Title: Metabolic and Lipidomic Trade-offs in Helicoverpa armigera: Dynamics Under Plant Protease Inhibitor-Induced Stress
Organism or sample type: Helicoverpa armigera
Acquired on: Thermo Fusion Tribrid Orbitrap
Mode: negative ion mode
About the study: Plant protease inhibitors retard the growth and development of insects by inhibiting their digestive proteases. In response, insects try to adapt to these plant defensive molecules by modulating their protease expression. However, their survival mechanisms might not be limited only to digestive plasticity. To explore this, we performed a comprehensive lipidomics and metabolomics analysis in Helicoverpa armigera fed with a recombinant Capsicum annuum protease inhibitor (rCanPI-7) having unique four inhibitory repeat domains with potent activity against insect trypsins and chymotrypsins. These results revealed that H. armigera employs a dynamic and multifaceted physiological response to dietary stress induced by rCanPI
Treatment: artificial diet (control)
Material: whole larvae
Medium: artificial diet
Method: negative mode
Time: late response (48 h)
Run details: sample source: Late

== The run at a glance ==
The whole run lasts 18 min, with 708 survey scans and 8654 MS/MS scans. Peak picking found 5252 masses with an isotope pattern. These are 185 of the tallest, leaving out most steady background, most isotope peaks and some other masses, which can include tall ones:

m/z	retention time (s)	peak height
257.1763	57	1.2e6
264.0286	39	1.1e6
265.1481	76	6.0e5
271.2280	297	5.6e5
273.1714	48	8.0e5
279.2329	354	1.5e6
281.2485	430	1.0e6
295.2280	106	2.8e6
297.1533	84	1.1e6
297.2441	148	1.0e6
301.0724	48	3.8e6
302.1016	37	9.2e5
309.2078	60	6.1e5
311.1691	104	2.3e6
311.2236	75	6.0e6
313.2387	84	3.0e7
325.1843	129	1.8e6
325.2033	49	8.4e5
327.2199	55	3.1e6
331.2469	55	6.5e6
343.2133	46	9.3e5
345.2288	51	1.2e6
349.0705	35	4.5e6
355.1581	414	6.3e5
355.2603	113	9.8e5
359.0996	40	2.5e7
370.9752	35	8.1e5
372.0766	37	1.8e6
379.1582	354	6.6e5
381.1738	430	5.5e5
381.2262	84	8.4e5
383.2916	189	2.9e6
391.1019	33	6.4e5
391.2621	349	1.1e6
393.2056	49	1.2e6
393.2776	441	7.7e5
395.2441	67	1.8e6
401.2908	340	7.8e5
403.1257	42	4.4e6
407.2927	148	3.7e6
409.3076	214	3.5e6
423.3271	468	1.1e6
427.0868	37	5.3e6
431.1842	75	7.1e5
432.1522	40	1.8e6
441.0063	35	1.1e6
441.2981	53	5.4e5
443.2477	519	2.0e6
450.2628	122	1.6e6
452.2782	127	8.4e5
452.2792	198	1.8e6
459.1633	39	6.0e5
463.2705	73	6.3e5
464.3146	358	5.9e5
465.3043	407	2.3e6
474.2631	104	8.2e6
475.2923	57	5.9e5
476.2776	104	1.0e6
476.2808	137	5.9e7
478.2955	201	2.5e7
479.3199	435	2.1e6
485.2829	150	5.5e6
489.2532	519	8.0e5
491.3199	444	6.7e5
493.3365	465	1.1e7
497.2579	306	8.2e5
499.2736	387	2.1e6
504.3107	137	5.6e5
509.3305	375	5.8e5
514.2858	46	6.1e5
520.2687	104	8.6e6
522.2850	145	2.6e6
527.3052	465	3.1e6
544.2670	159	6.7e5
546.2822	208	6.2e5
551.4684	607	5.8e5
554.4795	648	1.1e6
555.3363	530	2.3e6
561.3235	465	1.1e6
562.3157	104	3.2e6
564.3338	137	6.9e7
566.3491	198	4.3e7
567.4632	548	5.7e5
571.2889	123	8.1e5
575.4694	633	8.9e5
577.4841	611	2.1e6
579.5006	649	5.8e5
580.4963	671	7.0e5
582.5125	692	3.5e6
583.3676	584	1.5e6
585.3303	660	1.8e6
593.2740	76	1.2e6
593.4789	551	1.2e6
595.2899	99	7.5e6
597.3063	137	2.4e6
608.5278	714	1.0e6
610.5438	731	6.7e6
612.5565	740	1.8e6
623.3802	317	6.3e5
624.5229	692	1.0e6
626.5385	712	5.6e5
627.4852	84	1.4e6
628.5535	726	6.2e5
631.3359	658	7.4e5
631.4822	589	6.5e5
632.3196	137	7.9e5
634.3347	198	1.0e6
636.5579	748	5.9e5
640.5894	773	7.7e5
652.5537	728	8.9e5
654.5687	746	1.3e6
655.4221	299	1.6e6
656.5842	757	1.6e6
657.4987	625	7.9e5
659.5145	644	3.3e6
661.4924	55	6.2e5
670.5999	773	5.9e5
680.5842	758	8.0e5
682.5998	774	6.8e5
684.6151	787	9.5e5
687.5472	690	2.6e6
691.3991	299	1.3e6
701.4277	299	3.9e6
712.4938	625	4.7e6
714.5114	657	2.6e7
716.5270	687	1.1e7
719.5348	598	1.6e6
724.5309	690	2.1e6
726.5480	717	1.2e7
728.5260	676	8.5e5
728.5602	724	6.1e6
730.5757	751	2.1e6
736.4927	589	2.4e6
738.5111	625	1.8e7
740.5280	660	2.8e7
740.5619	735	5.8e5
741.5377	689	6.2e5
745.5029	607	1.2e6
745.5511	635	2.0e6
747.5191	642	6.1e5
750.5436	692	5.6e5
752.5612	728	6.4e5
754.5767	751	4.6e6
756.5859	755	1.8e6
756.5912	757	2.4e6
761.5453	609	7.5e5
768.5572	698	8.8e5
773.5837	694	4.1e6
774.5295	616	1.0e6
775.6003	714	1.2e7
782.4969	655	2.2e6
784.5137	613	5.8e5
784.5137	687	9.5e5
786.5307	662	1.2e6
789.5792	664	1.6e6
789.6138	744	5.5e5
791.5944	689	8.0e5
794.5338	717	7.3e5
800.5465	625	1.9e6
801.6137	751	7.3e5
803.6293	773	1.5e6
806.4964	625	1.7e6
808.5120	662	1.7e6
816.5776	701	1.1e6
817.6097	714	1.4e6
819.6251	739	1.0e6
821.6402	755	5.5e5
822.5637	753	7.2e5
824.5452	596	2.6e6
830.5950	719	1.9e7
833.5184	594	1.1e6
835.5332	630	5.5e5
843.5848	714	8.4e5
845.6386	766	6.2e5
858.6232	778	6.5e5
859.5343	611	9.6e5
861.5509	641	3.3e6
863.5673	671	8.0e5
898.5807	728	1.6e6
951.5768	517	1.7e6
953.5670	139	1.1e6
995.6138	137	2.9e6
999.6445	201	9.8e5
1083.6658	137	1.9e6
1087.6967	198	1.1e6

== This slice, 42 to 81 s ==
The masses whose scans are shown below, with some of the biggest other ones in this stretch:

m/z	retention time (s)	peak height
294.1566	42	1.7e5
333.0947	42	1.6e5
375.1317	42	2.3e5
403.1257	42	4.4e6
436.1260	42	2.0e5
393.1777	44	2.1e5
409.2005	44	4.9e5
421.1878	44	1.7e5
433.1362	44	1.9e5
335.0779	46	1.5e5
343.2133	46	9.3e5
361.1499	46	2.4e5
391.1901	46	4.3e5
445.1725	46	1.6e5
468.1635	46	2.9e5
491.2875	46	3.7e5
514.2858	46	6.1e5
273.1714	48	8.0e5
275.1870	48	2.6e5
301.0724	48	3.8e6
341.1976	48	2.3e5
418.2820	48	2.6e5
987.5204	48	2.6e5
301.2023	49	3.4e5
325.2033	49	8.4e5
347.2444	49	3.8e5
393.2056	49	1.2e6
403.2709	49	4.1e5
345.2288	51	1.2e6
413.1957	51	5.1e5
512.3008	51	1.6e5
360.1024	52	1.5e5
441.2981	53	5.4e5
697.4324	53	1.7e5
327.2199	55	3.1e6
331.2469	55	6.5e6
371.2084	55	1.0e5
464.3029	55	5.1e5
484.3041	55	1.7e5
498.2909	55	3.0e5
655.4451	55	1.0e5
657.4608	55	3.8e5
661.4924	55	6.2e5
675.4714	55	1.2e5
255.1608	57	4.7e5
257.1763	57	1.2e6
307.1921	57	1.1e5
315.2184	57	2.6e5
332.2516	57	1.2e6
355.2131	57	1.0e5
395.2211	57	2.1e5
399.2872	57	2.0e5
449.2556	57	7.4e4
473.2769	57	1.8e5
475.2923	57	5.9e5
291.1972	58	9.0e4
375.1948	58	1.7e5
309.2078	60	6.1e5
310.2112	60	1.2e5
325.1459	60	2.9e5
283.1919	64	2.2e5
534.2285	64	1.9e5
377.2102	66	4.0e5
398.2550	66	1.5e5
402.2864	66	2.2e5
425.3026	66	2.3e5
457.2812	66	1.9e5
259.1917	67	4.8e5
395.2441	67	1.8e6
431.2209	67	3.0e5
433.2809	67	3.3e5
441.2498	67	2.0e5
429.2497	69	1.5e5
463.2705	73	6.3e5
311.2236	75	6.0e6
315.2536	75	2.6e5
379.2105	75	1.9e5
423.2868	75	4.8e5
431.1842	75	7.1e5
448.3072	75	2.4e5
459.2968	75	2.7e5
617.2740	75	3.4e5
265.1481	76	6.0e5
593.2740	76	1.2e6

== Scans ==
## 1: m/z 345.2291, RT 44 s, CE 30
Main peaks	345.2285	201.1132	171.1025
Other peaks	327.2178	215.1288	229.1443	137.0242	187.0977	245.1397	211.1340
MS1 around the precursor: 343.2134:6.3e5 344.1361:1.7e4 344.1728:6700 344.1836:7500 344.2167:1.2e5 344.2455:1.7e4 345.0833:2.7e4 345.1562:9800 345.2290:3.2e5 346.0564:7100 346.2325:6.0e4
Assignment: Ion formula C18H33O6-; adduct and structure open.
Peak assignments:
  345.2285 C18H33O6- (precursor)
  327.2178 C18H31O5- (H2O lost)
  245.1397 C12H21O5-
  229.1443 C12H21O4-
  215.1288 C11H19O4-
  211.1340 C12H19O3-
  201.1132 C10H17O4-
  187.0977 C9H15O4-
  171.1025 C9H15O3-
  137.0242 C7H5O3-

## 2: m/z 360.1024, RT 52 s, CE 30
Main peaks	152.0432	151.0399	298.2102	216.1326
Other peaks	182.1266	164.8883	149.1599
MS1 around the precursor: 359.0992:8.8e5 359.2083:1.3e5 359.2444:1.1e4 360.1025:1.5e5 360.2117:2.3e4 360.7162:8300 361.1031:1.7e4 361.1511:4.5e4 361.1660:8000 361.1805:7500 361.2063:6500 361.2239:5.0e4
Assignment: Ion formula C15H19O10-; adduct and structure open. What was isolated is the M+1 isotope of that ion.

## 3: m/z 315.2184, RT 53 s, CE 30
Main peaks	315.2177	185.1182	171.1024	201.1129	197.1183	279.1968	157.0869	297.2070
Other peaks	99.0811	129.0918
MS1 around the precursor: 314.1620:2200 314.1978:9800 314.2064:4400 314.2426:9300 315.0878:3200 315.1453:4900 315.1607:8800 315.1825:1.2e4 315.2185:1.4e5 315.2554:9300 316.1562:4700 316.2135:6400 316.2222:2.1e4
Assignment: Ion formula C17H31O5-; adduct and structure open. Class: Fatty Acyls.
Peak assignments:
  315.2177 C17H31O5- (precursor)
  297.2070 C17H29O4- (H2O lost)
  279.1968 C17H27O3- (2 H2O lost)
  201.1129 C10H17O4-
  197.1183 C11H17O3-
  185.1182 C10H17O3-
  171.1024 C9H15O3-
  157.0869 C8H13O3-
  129.0918 C7H13O2-
  99.0811 C6H11O-

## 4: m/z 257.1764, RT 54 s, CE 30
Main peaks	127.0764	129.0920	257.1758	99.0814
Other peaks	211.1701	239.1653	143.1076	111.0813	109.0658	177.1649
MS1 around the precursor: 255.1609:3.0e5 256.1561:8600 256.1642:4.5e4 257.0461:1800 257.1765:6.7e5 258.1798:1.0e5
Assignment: Ion formula C14H25O4-; adduct and structure open.
Peak assignments:
  257.1758 C14H25O4- (precursor)
  239.1653 C14H23O3- (H2O lost)
  211.1701 C13H23O2- (CH2O2 lost)
  177.1649 C13H21- (CH4O4 lost)
  143.1076 C8H15O2-
  129.0920 C7H13O2-
  127.0764 C7H11O2-
  111.0813 C7H11O-
  109.0658 C7H9O-
  99.0814 C6H11O-

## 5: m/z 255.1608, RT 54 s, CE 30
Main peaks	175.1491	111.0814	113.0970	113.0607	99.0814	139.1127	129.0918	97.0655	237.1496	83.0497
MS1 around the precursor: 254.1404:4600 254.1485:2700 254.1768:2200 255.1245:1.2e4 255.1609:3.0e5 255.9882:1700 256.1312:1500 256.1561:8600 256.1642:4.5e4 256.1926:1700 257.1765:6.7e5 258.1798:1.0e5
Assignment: Ion formula C14H23O4-; adduct and structure open.
Peak assignments:
  237.1496 C14H21O3- (H2O lost)
  175.1491 C13H19- (CH4O4 lost)
  139.1127 C9H15O-
  129.0918 C7H13O2-
  113.0970 C7H13O-
  113.0607 C6H9O2-
  111.0814 C7H11O-
  99.0814 C6H11O-
  97.0655 C6H9O-
  83.0497 C5H7O-

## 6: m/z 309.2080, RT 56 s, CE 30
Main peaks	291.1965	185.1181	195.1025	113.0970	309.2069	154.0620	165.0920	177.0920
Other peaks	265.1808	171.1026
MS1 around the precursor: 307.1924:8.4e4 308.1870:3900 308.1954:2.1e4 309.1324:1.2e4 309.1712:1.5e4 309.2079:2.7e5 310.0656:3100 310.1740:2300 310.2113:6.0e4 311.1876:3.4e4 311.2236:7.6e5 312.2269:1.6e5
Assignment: Ion formula C18H29O4-; adduct and structure open.
Peak assignments:
  309.2069 C18H29O4- (precursor)
  291.1965 C18H27O3- (H2O lost)
  265.1808 C16H25O3- (C2H4O lost)
  195.1025 C11H15O3-
  185.1181 C10H17O3-
  177.0920 C11H13O2-
  171.1026 C9H15O3-
  165.0920 C10H13O2-
  113.0970 C7H13O-

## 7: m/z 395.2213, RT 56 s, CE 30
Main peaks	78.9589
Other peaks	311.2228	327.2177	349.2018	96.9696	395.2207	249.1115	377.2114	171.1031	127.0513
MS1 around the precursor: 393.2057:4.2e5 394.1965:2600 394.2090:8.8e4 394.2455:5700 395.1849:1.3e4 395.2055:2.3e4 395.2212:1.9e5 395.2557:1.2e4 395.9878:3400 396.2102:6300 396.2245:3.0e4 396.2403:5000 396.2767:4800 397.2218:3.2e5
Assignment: C18H36O7P-; most likely C18H37O7P as [M-H]-. No structure assigned.
Peak assignments:
  395.2207 C18H36O7P- (precursor)
  311.2228 C18H31O4-
  96.9696 H2O4P-
  78.9589 O3P-
Chance of each structure for C18H37O7P [M-H]-:
  phosphonooxy-(10S)-hydroxyoctadecanoate, CCCCCCCCC(O)C(CCCCCCCC(=O)O)OP(=O)(O)O, p=0.39
  9-hydroxy-10-phosphonooxyoctadecanoic acid, CCCCCCCCC(OP(=O)(O)O)C(O)CCCCCCCC(=O)O, p=0.06
  phosphono 12-hydroxyoctadecaneperoxoate, CCCCCCC(O)CCCCCCCCCCC(=O)OOP(=O)(O)O, p=0.03
  not listed, p=0.52

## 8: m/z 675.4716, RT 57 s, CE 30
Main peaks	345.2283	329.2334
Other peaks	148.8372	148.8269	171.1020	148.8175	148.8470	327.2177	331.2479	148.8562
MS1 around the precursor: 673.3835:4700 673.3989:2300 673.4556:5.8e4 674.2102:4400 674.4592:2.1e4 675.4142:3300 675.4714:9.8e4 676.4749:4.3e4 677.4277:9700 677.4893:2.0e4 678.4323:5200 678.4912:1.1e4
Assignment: Candidate ion formulas, none certain: C36H67O11- 0.36; C35H68N2O8P- 0.12.

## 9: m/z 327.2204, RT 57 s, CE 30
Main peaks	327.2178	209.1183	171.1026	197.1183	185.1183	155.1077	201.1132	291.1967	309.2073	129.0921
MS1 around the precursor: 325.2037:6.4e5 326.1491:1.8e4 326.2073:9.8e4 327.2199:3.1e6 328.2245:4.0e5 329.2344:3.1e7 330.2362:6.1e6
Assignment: C18H31O5-; most likely C18H32O5 as [M-H]-. No structure assigned.
Peak assignments:
  327.2178 C18H31O5- (precursor)
  309.2073 C18H29O4- (H2O lost)
  291.1967 C18H27O3- (2 H2O lost)
  209.1183 C12H17O3-
  201.1132 C10H17O4-
  197.1183 C11H17O3-
  185.1183 C10H17O3-
  171.1026 C9H15O3-
  155.1077 C9H15O2-
  129.0921 C7H13O2-

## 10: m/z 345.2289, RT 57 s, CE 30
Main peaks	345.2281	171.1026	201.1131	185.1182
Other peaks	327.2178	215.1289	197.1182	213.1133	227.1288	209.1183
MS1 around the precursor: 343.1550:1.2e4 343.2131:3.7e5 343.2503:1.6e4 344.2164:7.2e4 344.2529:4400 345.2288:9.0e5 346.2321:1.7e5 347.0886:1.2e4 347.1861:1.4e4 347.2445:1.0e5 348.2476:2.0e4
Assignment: C18H33O6-; most likely C18H34O6 as [M-H]-. No structure assigned.
Peak assignments:
  345.2281 C18H33O6- (precursor)
  327.2178 C18H31O5- (H2O lost)
  227.1288 C12H19O4-
  215.1289 C11H19O4-
  213.1133 C11H17O4-
  201.1131 C10H17O4-
  197.1182 C11H17O3-
  185.1182 C10H17O3-
  171.1026 C9H15O3-
Chance of each structure for C18H34O6 [M-H]-:
  CCCCCC(O)C(O)C1OC1C(O)CCCCCCCC(=O)O, p=0.11
  not listed, p=0.89

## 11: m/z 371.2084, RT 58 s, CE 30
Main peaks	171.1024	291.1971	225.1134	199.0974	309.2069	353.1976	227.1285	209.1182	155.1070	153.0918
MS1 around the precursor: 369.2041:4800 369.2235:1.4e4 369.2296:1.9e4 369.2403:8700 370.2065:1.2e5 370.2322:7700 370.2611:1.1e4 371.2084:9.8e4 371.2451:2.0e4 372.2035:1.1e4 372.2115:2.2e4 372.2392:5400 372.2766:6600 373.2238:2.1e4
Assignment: Ion formula C19H31O7-; adduct and structure open.
Peak assignments:
  353.1976 C19H29O6- (H2O lost)
  309.2069 C18H29O4- (CH2O3 lost)
  291.1971 C18H27O3- (CH4O4 lost)
  227.1285 C12H19O4-
  225.1134 C12H17O4-
  209.1182 C12H17O3-
  199.0974 C10H15O4-
  171.1024 C9H15O3-
  155.1070 C9H15O2-
  153.0918 C9H13O2-

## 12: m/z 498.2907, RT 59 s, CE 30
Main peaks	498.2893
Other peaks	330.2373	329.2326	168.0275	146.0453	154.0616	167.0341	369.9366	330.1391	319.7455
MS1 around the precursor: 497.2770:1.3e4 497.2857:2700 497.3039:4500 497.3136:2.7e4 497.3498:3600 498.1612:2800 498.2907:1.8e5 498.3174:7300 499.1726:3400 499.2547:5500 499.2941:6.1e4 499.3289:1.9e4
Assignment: Tentative composition C26H44NO6S-. This scan alone may not settle the call.
Peak assignments:
  498.2893 C26H44NO6S- (precursor)
  330.1391 C15H24NO5S-
  167.0341 C8H7O4-
  146.0453 C5H8NO4-
Chance of each structure for C26H45NO6S [M-H]-:
  Taurodeoxycholic acid, CC(CCC(=O)NCCS(=O)(=O)O)C1CCC2C3CCC4CC(O)CCC4(C)C3CC(O)C12C, p=0.24
  CC(CCC(=O)NCCS(=O)(=O)O)C1CCC2C1C(C)CC1C2C(O)CC2CC(O)CCC21C, p=0.03
  CC(CCC(=O)NCCOS(=O)(=O)O)C1CCC2C3CCC4CC(O)CCC4(C)C3CCC12C, p=0.03
  not listed, p=0.70

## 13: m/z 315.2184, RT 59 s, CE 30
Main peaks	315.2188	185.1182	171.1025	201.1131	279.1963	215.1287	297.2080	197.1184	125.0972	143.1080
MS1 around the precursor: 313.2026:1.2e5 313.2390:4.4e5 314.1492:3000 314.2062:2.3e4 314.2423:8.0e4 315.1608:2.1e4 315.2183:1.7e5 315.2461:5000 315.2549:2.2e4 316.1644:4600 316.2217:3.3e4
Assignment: Ion formula C17H31O5-; adduct and structure open.
Peak assignments:
  315.2188 C17H31O5- (precursor)
  297.2080 C17H29O4- (H2O lost)
  279.1963 C17H27O3- (2 H2O lost)
  215.1287 C11H19O4-
  201.1131 C10H17O4-
  197.1184 C11H17O3-
  185.1182 C10H17O3-
  171.1025 C9H15O3-
  143.1080 C8H15O2-
  125.0972 C8H13O-

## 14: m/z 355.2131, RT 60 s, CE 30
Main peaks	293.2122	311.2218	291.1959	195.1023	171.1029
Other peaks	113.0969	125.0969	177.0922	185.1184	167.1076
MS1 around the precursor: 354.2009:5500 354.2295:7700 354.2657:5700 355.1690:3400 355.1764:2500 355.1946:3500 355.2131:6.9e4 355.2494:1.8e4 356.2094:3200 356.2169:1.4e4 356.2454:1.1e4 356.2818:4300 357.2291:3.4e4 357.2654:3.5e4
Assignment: Appears at about the same time as scan 6, and the two masses fit one molecule, C18H30O4, as [M-H]- there and [M+HCOO]- here. The ion is then C19H31O6-.
Peak assignments:
  311.2218 C18H31O4- (CO2 lost)
  293.2122 C18H29O3- (CH2O3 lost)
  291.1959 C18H27O3- (CH2O2 + H2O lost)
  195.1023 C11H15O3-
  185.1184 C10H17O3-
  177.0922 C11H13O2-
  171.1029 C9H15O3-
  167.1076 C10H15O2-
  125.0969 C8H13O-
  113.0969 C7H13O-

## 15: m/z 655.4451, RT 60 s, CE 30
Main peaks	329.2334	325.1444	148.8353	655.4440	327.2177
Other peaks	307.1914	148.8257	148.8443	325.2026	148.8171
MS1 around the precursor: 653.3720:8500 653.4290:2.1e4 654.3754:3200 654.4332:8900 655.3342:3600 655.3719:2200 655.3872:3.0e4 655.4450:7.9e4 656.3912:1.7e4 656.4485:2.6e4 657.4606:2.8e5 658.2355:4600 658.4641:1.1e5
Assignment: C36H63O10-; most likely C18H32O5 as [2M-H]-. No structure assigned. This ion alone may not settle the call.
Peak assignments:
  655.4440 C36H63O10- (precursor)
  329.2334 C18H33O5-
  327.2177 C18H31O5-
  325.2026 C18H29O5-
  325.1444 C20H21O4-
  307.1914 C18H27O4-

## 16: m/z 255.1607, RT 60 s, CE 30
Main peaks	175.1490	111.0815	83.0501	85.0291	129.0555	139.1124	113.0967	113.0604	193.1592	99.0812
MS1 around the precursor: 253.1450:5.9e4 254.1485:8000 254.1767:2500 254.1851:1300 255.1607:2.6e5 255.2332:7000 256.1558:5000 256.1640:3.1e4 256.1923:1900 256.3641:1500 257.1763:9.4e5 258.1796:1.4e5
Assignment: C14H23O4-; most likely C14H24O4 as [M-H]-. No structure assigned.
Peak assignments:
  193.1592 C13H21O- (CH2O3 lost)
  175.1490 C13H19- (CH4O4 lost)
  139.1124 C9H15O-
  129.0555 C6H9O3-
  113.0967 C7H13O-
  113.0604 C6H9O2-
  111.0815 C7H11O-
  99.0812 C6H11O-
  85.0291 C4H5O2-
  83.0501 C5H7O-

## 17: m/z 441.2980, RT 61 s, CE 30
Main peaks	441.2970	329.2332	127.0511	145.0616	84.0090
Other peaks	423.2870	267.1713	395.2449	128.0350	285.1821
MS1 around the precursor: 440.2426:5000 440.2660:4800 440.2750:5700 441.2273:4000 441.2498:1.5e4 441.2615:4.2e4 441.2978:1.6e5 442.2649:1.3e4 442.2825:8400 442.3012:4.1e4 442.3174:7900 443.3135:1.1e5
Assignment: C23H41N2O6-; most likely C23H42N2O6 as [M-H]-. No structure assigned.
Peak assignments:
  441.2970 C23H41N2O6- (precursor)
  423.2870 C23H39N2O5- (H2O lost)
  395.2449 C22H35O6- (CH6N2 lost)
  329.2332 C18H33O5-
  285.1821 C14H25N2O4-
  267.1713 C14H23N2O3-
  145.0616 C5H9N2O3-
  128.0350 C5H6NO3-
  127.0511 C5H7N2O2-
  84.0090 C3H2NO2-

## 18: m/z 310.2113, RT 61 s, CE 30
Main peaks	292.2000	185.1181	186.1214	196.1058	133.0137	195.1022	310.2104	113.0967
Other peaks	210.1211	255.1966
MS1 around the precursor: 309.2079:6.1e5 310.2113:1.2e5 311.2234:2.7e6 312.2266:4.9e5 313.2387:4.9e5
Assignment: Ion formula C18H29O4-; adduct and structure open. What was isolated is the M+1 isotope of that ion.

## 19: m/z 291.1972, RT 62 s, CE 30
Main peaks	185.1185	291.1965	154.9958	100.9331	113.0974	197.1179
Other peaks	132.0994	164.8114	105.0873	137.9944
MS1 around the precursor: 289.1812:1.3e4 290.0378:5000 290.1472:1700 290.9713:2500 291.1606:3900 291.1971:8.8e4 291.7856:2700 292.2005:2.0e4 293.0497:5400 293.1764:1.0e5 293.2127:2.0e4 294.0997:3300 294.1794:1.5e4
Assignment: Appears at about the same time as scan 9, which has this ion among its fragments, so it may be a piece formed before the scan. Without that clue: Ion formula C18H27O3-; adduct and structure open. May be an in-source fragment.
Peak assignments:
  291.1965 C18H27O3- (precursor)
  197.1179 C11H17O3- (C7H10 lost)
  185.1185 C10H17O3-
  113.0974 C7H13O-

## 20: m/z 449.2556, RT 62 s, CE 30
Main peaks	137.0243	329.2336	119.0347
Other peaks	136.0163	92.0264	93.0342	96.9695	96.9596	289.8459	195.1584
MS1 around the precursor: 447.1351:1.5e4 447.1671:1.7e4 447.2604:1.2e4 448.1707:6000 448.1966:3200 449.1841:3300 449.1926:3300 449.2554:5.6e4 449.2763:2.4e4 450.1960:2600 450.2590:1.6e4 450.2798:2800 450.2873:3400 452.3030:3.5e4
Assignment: C25H37O7-; most likely C25H38O7 as [M-H]-. No structure assigned.
Peak assignments:
  329.2336 C18H33O5-
  137.0243 C7H5O3-
  136.0163 C7H4O3-•
  119.0347 C4H7O4-
  93.0342 C6H5O-
  92.0264 C6H4O-•

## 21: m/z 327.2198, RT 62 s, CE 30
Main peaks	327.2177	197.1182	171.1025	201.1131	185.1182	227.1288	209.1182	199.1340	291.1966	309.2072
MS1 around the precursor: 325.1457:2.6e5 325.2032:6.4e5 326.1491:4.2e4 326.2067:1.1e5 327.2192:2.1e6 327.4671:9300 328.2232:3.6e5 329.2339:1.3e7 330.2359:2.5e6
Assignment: C18H31O5-; most likely C18H32O5 as [M-H]-. No structure assigned.
Peak assignments:
  327.2177 C18H31O5- (precursor)
  309.2072 C18H29O4- (H2O lost)
  291.1966 C18H27O3- (2 H2O lost)
  227.1288 C12H19O4-
  209.1182 C12H17O3-
  201.1131 C10H17O4-
  199.1340 C11H19O3-
  197.1182 C11H17O3-
  185.1182 C10H17O3-
  171.1025 C9H15O3-

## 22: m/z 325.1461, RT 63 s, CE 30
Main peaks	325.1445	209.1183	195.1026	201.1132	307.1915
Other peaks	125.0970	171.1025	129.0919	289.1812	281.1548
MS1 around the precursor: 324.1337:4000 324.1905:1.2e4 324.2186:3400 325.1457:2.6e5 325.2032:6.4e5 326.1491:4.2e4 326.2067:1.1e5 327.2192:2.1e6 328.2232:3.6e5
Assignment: C20H21O4-; most likely C20H22O4 as [M-H]-. No structure assigned. The spectrum may be mixed.
Peak assignments:
  325.1445 C20H21O4- (precursor)
  281.1548 C19H21O2- (CO2 lost)
  209.1183 C12H17O3-
  195.1026 C11H15O3-
  171.1025 C9H15O3-
  129.0919 C7H13O2-
  125.0970 C8H13O-

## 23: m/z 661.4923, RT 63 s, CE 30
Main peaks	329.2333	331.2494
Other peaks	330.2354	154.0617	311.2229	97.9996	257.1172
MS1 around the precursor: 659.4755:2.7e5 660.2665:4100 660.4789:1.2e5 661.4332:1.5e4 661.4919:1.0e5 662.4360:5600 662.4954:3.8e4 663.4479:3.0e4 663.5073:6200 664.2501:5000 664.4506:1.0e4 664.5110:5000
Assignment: Candidate ion formulas, none certain: C37H65N4O6- 0.26.

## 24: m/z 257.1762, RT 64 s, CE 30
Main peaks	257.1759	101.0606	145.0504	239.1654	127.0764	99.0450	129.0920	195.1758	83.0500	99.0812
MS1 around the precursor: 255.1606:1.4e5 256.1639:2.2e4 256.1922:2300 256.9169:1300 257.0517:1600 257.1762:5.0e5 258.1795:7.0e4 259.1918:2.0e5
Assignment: Ion formula C14H25O4-; adduct and structure open.
Peak assignments:
  257.1759 C14H25O4- (precursor)
  239.1654 C14H23O3- (H2O lost)
  195.1758 C13H23O- (CH2O3 lost)
  145.0504 C6H9O4-
  129.0920 C7H13O2-
  127.0764 C7H11O2-
  101.0606 C5H9O2-
  99.0812 C6H11O-
  99.0450 C5H7O2-
  83.0500 C5H7O-

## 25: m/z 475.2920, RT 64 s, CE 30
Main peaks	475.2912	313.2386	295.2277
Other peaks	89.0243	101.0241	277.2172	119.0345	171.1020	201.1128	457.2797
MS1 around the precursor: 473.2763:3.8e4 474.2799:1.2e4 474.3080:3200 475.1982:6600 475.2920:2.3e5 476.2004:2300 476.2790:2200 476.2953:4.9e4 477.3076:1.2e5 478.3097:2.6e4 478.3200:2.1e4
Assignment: C24H43O9-; most likely C24H44O9 as [M-H]-. No structure assigned.
Peak assignments:
  475.2912 C24H43O9- (precursor)
  457.2797 C24H41O8- (H2O lost)
  313.2386 C18H33O4-
  295.2277 C18H31O3-
  277.2172 C18H29O2-
  201.1128 C10H17O4-
  171.1020 C9H15O3-
  119.0345 C4H7O4-
  101.0241 C4H5O3-
  89.0243 C3H5O3-
Chance of each structure for C24H44O9 [M-H]-:
  CCCCCC=CCC(OC1OC(CO)C(O)C(O)C1O)C(O)CCCCCCCC(=O)O (in silico), p=0.07
  CCCCCC=CCC(O)C(CCCCCCCC(=O)O)OC1OC(CO)C(O)C(O)C1O (in silico), p=0.03
  not listed, p=0.90

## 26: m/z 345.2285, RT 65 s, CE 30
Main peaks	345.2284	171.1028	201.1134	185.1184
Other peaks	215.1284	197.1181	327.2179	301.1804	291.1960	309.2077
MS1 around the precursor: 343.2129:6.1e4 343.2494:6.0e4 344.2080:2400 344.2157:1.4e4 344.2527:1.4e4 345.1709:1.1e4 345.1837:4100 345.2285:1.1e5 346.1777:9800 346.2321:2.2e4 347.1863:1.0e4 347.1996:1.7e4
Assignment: Ion formula C18H33O6-; adduct and structure open.
Peak assignments:
  345.2284 C18H33O6- (precursor)
  327.2179 C18H31O5- (H2O lost)
  309.2077 C18H29O4- (2 H2O lost)
  291.1960 C18H27O3- (3 H2O lost)
  215.1284 C11H19O4-
  201.1134 C10H17O4-
  197.1181 C11H17O3-
  185.1184 C10H17O3-
  171.1028 C9H15O3-

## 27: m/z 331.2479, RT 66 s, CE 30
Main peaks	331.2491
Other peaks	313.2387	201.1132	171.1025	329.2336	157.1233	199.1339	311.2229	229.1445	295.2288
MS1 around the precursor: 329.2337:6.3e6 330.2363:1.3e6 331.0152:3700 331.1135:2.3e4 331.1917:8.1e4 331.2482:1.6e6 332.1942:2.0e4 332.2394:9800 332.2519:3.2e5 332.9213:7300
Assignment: Ion formula C18H35O5-; adduct and structure open.
Peak assignments:
  331.2491 C18H35O5- (precursor)
  313.2387 C18H33O4- (H2O lost)
  295.2288 C18H31O3- (2 H2O lost)
  229.1445 C12H21O4-
  201.1132 C10H17O4-
  199.1339 C11H19O3-
  171.1025 C9H15O3-
  157.1233 C9H17O2-

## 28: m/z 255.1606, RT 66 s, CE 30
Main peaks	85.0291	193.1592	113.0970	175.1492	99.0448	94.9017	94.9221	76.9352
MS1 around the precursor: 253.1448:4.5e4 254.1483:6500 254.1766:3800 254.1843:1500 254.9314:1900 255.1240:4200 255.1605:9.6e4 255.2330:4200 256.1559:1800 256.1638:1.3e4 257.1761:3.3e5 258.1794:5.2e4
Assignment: C14H23O4-; most likely C14H24O4 as [M-H]-. No structure assigned.
Peak assignments:
  193.1592 C13H21O- (CH2O3 lost)
  175.1492 C13H19- (CH4O4 lost)
  113.0970 C7H13O-
  99.0448 C5H7O2-
  85.0291 C4H5O2-

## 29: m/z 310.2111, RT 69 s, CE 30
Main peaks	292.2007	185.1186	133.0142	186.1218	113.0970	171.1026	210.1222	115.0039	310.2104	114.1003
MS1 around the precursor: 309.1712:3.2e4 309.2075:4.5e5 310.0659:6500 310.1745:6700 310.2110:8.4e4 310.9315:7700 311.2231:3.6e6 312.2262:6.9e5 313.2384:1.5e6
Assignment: Ion formula C18H29O4-; adduct and structure open. What was isolated is the M+1 isotope of that ion.

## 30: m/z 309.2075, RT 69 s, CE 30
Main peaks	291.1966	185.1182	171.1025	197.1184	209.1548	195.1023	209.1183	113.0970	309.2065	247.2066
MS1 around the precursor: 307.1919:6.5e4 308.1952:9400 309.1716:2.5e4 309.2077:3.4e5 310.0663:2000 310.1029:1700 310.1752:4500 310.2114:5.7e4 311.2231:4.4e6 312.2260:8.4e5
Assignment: This mass peaks at the same time as that of scan 9, which has this ion among its fragments, so it may be a piece formed before the scan. From this scan alone: Ion formula C18H29O4-; adduct and structure open.
Peak assignments:
  309.2065 C18H29O4- (precursor)
  291.1966 C18H27O3- (H2O lost)
  247.2066 C17H27O- (CH2O3 lost)
  209.1548 C13H21O2-
  209.1183 C12H17O3-
  197.1184 C11H17O3-
  195.1023 C11H15O3-
  185.1182 C10H17O3-
  171.1025 C9H15O3-
  113.0970 C7H13O-

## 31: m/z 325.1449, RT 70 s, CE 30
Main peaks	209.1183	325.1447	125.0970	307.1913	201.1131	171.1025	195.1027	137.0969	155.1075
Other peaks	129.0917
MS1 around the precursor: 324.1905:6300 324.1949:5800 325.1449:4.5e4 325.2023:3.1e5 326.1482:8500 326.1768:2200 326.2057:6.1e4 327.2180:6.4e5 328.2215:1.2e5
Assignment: C20H21O4-; most likely C20H22O4 as [M-H]-. No structure assigned. The spectrum may be mixed.
Peak assignments:
  325.1447 C20H21O4- (precursor)
  209.1183 C12H17O3-
  195.1027 C11H15O3-
  171.1025 C9H15O3-
  155.1075 C9H15O2-
  137.0969 C9H13O-
  129.0917 C7H13O2-
  125.0970 C8H13O-

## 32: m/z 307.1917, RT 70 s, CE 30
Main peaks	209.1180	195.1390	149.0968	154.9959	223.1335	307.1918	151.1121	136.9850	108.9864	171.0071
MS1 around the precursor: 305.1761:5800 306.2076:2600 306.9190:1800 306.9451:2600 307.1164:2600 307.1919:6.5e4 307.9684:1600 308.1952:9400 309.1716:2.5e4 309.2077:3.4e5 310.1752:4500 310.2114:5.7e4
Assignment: Tentative composition C18H27O4-.
Peak assignments:
  307.1918 C18H27O4- (precursor)
  223.1335 C13H19O3- (C5H8O lost)
  209.1180 C12H17O3- (C6H10O lost)
  195.1390 C12H19O2-
  151.1121 C10H15O-
  149.0968 C10H13O-

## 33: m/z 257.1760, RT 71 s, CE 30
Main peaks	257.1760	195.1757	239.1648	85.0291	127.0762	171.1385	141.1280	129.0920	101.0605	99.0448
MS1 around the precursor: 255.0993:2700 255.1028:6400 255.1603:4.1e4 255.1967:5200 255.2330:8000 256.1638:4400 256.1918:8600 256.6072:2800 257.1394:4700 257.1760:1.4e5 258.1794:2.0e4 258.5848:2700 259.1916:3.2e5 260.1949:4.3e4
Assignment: Ion formula C14H25O4-; adduct and structure open.
Peak assignments:
  257.1760 C14H25O4- (precursor)
  239.1648 C14H23O3- (H2O lost)
  195.1757 C13H23O- (CH2O3 lost)
  171.1385 C10H19O2- (C4H6O2 lost)
  141.1280 C9H17O-
  129.0920 C7H13O2-
  127.0762 C7H11O2-
  101.0605 C5H9O2-
  99.0448 C5H7O2-
  85.0291 C4H5O2-

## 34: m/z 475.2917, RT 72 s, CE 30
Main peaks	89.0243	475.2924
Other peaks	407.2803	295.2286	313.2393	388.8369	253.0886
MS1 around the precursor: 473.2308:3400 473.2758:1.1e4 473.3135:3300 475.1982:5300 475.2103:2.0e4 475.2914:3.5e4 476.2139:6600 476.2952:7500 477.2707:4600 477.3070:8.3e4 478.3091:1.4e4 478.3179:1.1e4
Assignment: Tentative composition C24H43O9-.
Peak assignments:
  475.2924 C24H43O9- (precursor)
  313.2393 C18H33O4-
  295.2286 C18H31O3-
  253.0886 C16H13O3-
  89.0243 C3H5O3-

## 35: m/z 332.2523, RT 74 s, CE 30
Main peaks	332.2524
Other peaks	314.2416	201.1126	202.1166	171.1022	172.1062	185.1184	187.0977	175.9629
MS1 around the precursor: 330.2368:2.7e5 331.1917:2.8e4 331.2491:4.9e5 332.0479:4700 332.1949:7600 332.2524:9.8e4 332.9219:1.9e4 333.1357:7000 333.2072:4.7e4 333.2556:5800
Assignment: Ion formula C18H35O5-; adduct and structure open. What was isolated is the M+1 isotope of that ion.

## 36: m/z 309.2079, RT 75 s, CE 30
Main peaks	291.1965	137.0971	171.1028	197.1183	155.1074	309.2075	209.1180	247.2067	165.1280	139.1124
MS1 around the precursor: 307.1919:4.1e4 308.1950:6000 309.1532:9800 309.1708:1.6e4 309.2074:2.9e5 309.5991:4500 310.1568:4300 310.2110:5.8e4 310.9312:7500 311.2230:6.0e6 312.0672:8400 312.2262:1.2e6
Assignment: This mass peaks at the same time as that of scan 9, which has this ion among its fragments, so it may be a piece formed before the scan. Without that clue: Ion formula C18H29O4-; adduct and structure open.
Peak assignments:
  309.2075 C18H29O4- (precursor)
  291.1965 C18H27O3- (H2O lost)
  247.2067 C17H27O- (CH2O3 lost)
  209.1180 C12H17O3-
  197.1183 C11H17O3-
  171.1028 C9H15O3-
  165.1280 C11H17O-
  155.1074 C9H15O2-
  139.1124 C9H15O-
  137.0971 C9H13O-

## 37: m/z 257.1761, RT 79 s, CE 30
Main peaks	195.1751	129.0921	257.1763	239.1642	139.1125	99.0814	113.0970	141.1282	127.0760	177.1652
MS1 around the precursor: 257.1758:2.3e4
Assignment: Ion formula C14H25O4-; adduct and structure open.
Peak assignments:
  257.1763 C14H25O4- (precursor)
  239.1642 C14H23O3- (H2O lost)
  195.1751 C13H23O- (CH2O3 lost)
  177.1652 C13H21- (CH4O4 lost)
  141.1282 C9H17O-
  139.1125 C9H15O-
  129.0921 C7H13O2-
  127.0760 C7H11O2-
  113.0970 C7H13O-
  99.0814 C6H11O-

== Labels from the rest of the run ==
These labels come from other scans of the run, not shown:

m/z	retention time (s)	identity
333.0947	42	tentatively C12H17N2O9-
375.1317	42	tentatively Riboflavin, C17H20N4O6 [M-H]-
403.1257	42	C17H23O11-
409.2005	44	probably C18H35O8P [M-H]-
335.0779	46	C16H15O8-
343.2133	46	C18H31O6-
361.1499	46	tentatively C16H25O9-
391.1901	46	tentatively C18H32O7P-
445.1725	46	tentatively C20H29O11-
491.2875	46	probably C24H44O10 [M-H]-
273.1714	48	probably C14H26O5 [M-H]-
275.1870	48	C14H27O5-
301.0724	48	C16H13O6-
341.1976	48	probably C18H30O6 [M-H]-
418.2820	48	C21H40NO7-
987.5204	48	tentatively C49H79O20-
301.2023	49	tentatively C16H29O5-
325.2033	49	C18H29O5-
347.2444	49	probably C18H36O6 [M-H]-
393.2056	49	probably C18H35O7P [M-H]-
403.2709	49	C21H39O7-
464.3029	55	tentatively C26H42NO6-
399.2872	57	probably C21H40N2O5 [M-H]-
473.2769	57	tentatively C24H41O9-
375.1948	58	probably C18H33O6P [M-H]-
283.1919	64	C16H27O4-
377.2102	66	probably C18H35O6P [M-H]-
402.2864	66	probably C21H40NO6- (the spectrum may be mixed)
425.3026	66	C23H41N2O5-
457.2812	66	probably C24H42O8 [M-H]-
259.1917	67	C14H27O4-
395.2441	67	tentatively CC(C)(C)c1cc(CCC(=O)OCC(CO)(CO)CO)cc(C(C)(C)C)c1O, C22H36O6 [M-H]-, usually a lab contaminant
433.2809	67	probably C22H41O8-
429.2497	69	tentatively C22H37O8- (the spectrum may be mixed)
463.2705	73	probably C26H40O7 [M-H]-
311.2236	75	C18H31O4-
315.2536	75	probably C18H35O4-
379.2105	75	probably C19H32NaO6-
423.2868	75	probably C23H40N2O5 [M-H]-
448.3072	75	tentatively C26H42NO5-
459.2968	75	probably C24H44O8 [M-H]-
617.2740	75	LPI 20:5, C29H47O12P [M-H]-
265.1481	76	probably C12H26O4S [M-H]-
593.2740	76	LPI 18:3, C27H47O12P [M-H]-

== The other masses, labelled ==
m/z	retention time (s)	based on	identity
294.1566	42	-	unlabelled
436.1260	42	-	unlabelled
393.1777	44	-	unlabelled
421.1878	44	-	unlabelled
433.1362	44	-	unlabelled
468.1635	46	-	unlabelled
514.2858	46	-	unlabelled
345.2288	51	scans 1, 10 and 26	probably C18H34O6 [M-H]-
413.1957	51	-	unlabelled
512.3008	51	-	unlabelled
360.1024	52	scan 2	perhaps an isotope peak of C15H19O10-
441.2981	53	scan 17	probably C23H42N2O6 [M-H]-
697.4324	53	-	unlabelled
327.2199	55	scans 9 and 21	probably C18H32O5 [M-H]-
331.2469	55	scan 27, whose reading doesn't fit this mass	unlabelled
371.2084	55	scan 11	C19H31O7-
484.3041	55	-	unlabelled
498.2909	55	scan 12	tentatively C26H44NO6S-
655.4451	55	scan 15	probably C18H32O5 [2M-H]-
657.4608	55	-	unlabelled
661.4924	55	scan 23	unlabelled
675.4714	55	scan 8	unlabelled
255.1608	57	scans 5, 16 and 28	probably C14H24O4 [M-H]-
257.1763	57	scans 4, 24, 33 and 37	C14H25O4-
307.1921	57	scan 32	tentatively C18H27O4-
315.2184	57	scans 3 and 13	C17H31O5-
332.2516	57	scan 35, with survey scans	probably an isotope peak of 331.2469
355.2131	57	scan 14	tentatively C19H31O6-
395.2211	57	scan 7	probably C18H37O7P [M-H]-
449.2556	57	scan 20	probably C25H38O7 [M-H]-
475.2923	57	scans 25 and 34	probably C24H44O9 [M-H]-
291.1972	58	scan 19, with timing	C18H27O3-, probably an in-source fragment of the molecule that gives 327.2199 (C18H32O5)
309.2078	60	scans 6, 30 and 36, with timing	C18H29O4-, probably an in-source fragment of the molecule that gives 327.2199 (C18H32O5)
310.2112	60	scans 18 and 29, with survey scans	probably an isotope peak of 309.2078
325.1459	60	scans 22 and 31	probably C20H22O4 [M-H]- (the spectrum may be mixed)
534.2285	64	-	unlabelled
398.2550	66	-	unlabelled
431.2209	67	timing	probably [M+Cl]- of the molecule that gives 395.2441 (C22H36O6), usually a lab contaminant
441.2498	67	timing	probably [M+HCOO]- of the molecule that gives 395.2441 (C22H36O6), usually a lab contaminant
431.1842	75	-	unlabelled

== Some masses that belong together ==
- At 55 s, 3 masses probably come from one molecule, C18H32O5: 327.2199 [M-H]-, 291.1972 fragment and 309.2078 fragment.
- At 67 s, 3 masses probably come from one molecule, tentatively CC(C)(C)c1cc(CCC(=O)OCC(CO)(CO)CO)cc(C(C)(C)C)c1O (C22H36O6), usually a lab contaminant: 395.2441 [M-H]-, 441.2498 [M+HCOO]- and 431.2209 [M+Cl]-.